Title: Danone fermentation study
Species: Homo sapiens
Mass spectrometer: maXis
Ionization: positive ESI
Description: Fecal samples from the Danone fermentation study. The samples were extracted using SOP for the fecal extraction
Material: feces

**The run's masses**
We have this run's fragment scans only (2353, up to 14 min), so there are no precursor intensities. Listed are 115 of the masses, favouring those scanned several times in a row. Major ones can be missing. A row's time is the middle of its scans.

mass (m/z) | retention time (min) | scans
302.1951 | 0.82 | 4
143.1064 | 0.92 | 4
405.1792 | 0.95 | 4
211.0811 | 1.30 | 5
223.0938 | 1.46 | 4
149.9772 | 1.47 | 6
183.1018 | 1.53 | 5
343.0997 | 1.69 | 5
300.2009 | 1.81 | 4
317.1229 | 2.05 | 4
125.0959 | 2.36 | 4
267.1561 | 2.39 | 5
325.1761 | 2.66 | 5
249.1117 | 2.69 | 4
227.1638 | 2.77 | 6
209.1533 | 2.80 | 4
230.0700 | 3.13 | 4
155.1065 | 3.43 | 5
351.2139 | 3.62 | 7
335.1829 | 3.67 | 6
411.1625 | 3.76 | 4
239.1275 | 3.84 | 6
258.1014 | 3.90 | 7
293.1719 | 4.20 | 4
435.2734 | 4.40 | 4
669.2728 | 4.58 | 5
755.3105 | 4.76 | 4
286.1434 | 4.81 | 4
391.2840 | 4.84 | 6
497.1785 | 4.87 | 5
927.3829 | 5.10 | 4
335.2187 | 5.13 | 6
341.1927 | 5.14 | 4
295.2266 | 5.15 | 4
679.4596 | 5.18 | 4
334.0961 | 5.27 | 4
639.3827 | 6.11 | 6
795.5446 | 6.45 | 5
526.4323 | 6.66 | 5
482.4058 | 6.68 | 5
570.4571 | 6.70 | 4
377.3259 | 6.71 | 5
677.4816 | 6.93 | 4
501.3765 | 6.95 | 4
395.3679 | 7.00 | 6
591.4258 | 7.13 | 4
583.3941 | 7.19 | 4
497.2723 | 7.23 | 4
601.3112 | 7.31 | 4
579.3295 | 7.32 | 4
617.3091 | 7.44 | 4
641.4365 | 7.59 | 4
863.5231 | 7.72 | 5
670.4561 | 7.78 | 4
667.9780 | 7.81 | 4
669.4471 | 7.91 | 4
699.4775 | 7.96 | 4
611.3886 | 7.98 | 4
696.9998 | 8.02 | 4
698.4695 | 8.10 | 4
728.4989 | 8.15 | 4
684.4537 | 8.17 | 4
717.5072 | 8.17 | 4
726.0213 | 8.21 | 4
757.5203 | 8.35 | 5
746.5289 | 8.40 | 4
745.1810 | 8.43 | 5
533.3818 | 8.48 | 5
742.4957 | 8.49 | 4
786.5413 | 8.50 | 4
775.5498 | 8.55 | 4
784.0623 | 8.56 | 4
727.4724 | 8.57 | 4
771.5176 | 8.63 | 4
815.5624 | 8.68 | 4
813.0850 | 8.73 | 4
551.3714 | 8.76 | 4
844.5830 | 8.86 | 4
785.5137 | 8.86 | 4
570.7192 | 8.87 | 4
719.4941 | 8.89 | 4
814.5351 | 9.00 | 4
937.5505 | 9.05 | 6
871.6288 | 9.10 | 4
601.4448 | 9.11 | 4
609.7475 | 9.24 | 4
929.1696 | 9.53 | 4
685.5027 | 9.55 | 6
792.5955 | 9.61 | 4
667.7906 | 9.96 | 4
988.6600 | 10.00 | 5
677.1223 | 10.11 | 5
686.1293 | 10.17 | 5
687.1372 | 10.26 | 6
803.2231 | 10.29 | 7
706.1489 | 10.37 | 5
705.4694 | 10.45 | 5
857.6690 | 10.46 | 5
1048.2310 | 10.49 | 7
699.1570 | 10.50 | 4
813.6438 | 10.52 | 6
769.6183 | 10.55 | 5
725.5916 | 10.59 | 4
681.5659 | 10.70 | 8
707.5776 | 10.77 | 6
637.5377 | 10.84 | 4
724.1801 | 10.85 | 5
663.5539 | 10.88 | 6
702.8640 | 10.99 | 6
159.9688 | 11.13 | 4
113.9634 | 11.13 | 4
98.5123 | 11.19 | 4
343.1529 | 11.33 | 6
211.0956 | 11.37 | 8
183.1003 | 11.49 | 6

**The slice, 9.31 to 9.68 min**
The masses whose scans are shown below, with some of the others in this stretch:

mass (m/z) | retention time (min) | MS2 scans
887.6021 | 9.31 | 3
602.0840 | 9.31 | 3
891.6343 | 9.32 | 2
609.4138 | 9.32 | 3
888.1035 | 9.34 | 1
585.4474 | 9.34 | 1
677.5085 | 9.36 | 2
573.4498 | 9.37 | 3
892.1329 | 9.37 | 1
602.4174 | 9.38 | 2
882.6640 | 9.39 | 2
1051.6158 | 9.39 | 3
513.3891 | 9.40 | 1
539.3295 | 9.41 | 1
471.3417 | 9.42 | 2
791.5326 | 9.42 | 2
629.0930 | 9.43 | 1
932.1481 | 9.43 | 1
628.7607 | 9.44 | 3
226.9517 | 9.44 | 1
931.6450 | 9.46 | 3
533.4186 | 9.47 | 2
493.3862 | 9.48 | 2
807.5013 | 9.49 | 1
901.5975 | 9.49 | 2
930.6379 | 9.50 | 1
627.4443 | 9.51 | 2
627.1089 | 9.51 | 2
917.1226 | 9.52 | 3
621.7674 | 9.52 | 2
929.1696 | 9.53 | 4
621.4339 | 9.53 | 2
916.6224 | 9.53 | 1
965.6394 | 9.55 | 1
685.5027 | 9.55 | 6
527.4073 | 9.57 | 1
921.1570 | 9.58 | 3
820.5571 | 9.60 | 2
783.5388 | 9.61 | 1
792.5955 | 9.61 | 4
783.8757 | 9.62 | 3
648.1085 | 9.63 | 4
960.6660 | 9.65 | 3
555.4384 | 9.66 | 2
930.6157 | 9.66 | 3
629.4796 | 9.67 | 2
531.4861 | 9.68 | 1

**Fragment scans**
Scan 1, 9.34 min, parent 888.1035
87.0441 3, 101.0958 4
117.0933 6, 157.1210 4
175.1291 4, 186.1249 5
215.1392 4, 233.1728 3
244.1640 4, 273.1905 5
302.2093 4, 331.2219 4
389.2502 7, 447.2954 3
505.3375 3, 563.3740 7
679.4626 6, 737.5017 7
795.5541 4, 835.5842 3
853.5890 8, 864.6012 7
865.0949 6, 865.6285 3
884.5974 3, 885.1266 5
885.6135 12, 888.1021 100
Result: Low-mass fragments fit 87.0441 C4H7O2+.

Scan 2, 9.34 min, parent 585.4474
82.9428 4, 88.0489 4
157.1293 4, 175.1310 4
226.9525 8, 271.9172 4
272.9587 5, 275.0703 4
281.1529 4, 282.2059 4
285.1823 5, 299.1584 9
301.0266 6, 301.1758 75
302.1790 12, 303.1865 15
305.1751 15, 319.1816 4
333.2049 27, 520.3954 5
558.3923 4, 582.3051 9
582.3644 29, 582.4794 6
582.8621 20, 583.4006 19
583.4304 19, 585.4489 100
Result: Best ion formula, uncertain: C37H61O5+. A better scan would help confirm this. Some main peaks are unassigned, so the spectrum may be mixed.

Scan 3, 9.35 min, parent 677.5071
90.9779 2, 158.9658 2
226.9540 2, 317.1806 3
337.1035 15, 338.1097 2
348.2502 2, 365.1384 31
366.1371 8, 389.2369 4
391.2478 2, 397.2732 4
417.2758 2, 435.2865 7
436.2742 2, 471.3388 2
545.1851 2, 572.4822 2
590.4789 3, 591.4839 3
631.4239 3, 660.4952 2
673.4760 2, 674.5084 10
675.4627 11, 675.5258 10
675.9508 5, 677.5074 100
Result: Best ion formula, uncertain: C37H70N2NaO7+. A better scan would help confirm this.

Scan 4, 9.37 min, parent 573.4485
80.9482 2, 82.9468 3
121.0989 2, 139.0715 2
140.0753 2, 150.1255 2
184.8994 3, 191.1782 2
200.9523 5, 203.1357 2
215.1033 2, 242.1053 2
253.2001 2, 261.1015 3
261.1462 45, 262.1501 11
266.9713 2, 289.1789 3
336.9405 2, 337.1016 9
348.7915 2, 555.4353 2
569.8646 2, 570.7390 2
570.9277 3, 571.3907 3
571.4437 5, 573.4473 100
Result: Best ion formula, uncertain: C36H61O5+. A better scan would help confirm this.

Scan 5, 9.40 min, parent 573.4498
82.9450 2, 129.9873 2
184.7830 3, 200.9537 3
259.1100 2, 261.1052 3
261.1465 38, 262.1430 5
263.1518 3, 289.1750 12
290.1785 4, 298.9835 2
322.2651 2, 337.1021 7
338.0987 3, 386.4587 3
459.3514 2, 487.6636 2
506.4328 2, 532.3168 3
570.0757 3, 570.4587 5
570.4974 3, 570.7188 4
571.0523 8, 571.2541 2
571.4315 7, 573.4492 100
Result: Best ion formula, uncertain: C36H61O5+. A better scan would help confirm this.

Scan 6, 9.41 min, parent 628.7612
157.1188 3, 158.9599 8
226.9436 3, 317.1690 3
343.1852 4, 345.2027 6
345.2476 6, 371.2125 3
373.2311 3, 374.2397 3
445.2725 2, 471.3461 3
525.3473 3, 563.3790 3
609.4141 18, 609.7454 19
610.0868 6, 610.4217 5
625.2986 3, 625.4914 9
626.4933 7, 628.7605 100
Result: Reads as inorganic or metal-containing ion. A better scan would help confirm this. Confidence 0.73.

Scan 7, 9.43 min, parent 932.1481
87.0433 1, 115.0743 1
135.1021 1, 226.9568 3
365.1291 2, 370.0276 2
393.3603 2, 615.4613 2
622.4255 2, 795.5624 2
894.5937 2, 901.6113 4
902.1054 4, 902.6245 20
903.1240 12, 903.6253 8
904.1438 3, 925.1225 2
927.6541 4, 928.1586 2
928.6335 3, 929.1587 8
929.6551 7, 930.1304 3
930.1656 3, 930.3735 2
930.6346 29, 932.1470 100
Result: Low-mass fragments fit 135.1021 C6H15O3+, 87.0433 C4H7O2+.

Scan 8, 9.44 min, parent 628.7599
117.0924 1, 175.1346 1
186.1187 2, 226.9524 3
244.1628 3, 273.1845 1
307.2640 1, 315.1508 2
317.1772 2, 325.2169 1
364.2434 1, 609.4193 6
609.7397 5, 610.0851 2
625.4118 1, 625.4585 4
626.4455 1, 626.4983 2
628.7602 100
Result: Reads as inorganic or metal-containing ion. A better scan would help confirm this. Confidence 0.63.

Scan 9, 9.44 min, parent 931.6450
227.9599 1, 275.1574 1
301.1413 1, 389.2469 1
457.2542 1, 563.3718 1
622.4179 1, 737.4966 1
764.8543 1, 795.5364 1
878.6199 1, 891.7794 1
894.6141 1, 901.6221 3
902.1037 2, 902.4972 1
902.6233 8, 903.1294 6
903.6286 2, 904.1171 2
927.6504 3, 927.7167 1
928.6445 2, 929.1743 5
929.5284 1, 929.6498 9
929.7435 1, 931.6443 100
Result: No confident match or formula.

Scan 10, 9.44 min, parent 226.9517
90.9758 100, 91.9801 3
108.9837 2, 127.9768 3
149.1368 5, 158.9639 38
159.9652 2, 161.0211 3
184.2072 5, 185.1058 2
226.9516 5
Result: Reads as salt cluster ion. Confidence 0.97.

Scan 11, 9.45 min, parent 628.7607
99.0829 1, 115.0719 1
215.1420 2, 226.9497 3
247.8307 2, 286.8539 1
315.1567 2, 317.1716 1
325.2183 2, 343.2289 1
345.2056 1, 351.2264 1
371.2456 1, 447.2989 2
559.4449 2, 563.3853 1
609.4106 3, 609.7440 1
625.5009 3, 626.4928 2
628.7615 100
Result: Reads as inorganic or metal-containing ion. A better scan would help confirm this. Confidence 0.76.

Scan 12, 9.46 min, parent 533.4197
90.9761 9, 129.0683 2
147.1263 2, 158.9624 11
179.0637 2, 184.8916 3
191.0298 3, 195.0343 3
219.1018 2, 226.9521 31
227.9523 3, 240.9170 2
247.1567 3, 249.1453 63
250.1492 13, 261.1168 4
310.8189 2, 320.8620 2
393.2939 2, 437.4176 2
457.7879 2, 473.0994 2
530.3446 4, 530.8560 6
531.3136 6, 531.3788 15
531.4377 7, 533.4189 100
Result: Best ion formula, uncertain: C31H58NaO5+.

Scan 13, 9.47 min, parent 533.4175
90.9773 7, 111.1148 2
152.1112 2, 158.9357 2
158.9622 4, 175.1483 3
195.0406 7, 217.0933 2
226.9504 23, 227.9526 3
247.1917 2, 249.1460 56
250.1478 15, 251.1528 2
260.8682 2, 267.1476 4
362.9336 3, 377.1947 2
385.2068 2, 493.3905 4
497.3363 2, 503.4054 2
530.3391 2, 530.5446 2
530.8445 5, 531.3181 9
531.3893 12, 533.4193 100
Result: Assigned ions: 249.1460 C13H22NaO3+, 175.1483 C13H19+. Best ion formula, uncertain: C31H58NaO5+.

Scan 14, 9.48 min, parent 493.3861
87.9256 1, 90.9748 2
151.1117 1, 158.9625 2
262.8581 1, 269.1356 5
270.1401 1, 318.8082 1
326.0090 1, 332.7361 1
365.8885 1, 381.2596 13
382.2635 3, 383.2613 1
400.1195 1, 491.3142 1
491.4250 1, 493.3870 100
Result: Ion C28H54NaO5+, likely [M+Na]+ of C28H54O5; structure open. A better scan would help confirm this. Confidence 0.78.
Ranked candidates for C28H54O5 [M+Na]+: 2-ethylhexyl 6-[6-(2-ethylhexoxy)-6-oxohexoxy]hexanoate, CCCCC(CC)COC(=O)CCCCCOCCCCCC(=O)OCC(CC)CCCC: 0.17 | not listed: 0.83

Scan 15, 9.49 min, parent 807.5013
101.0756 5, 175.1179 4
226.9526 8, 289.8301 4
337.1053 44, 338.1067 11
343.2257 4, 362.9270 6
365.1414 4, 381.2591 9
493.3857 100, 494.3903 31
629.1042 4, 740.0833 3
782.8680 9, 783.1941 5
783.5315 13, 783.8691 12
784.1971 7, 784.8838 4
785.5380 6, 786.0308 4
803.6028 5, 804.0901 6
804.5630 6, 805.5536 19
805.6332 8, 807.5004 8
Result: Best ion formula, uncertain: C46H72NaO10+. Confidence 0.57.

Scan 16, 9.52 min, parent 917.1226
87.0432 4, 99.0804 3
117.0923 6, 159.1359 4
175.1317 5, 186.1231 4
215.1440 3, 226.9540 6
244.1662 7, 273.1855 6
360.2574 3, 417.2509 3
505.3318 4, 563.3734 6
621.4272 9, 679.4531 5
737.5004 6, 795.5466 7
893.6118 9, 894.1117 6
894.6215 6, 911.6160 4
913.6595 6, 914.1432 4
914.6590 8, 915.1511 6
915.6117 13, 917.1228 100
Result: Low-mass fragments fit 99.0804 C6H11O+, 87.0432 C4H7O2+.

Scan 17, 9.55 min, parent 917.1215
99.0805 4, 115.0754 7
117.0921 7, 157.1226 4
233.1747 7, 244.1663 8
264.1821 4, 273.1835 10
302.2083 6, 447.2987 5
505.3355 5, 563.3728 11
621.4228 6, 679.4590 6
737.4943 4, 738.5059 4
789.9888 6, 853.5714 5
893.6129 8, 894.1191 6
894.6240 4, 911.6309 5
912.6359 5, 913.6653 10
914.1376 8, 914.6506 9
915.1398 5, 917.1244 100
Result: Low-mass fragments fit 157.1226 C9H17O2+, 115.0754 C6H11O2+, 99.0805 C6H11O+.

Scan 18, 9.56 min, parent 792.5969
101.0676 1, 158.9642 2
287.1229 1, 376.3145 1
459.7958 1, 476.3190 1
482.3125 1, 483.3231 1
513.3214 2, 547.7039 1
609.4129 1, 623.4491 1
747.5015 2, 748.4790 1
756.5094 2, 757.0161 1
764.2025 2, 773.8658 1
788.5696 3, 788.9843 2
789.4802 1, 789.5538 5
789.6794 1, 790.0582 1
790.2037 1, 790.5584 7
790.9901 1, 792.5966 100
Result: Best ion formula, uncertain: C44H83NNaO9+. This ion alone may not settle the call.

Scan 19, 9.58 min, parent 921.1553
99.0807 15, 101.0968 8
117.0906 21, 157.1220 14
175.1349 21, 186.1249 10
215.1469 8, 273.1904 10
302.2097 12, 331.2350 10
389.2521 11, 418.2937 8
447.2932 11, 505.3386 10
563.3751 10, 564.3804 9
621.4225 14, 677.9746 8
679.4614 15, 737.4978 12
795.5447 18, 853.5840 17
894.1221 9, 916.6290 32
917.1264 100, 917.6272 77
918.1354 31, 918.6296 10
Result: Low-mass fragments fit 101.0968 C6H13O+, 99.0807 C6H11O+.

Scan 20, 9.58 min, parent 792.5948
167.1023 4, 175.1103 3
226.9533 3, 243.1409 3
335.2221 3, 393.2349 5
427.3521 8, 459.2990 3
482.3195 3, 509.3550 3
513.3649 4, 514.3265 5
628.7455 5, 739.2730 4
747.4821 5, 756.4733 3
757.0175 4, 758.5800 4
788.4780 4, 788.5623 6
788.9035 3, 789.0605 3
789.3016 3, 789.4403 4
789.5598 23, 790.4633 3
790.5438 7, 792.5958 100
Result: Composition C44H83NNaO9+; not identified further. This ion alone may not settle the call.

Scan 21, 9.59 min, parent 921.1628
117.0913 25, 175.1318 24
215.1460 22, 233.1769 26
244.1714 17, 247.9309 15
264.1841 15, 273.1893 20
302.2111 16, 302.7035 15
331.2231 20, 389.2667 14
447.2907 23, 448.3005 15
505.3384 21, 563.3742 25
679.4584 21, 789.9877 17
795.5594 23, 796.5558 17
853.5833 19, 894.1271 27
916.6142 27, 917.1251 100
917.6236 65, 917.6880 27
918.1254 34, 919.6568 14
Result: Low-mass fragments fit 117.0913 C6H13O2+.

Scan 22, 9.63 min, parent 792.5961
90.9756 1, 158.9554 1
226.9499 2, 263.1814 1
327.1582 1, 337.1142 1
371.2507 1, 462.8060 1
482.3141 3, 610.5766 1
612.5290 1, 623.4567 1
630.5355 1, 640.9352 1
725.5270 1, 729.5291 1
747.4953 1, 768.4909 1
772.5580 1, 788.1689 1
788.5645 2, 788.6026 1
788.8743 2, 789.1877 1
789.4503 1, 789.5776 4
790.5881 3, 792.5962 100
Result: Neutral losses: C6H12O6 to 612.5290. Best ion formula, uncertain: C44H83NNaO9+. This ion alone may not settle the call.

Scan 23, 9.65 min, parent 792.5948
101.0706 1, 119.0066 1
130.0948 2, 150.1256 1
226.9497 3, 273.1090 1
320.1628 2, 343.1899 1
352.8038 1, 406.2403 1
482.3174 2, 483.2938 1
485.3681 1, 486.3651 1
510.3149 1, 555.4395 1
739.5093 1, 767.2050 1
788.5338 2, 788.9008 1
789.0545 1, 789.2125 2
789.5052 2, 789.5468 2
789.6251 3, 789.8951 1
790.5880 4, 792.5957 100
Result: Best ion formula, uncertain: C44H83NNaO9+. This ion alone may not settle the call.

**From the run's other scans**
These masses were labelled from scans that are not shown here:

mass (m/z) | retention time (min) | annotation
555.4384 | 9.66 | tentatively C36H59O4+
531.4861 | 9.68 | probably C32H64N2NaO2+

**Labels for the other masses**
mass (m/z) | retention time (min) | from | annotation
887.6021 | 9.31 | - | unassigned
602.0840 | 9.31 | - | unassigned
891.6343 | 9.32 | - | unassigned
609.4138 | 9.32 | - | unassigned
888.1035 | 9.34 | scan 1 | unassigned
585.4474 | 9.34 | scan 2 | tentatively C37H61O5+ (the spectrum may be mixed)
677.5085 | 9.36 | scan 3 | tentatively C37H70N2NaO7+
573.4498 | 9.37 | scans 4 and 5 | tentatively C36H61O5+
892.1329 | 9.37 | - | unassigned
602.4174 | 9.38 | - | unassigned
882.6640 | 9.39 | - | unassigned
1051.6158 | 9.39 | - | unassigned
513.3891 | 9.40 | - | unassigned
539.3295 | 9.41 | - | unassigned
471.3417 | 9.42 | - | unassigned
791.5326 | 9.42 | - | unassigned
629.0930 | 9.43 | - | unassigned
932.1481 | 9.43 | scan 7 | unassigned
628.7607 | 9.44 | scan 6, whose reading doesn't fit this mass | unassigned
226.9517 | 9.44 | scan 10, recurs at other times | probably a salt cluster ion (perhaps background, or a peak's tail)
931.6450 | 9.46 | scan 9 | unassigned
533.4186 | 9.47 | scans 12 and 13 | tentatively C31H58NaO5+
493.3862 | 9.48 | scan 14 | probably C28H54O5 [M+Na]+
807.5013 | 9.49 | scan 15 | tentatively C46H72NaO10+
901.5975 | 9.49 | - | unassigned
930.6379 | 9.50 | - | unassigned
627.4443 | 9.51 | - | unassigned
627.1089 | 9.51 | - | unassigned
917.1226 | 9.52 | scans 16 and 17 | unassigned
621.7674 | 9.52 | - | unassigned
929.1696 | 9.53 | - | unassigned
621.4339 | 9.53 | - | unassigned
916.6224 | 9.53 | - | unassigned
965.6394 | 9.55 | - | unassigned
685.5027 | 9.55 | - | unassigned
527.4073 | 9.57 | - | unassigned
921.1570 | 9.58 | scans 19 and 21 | unassigned
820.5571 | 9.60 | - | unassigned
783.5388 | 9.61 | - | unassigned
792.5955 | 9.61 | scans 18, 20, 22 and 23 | tentatively C44H83NNaO9+
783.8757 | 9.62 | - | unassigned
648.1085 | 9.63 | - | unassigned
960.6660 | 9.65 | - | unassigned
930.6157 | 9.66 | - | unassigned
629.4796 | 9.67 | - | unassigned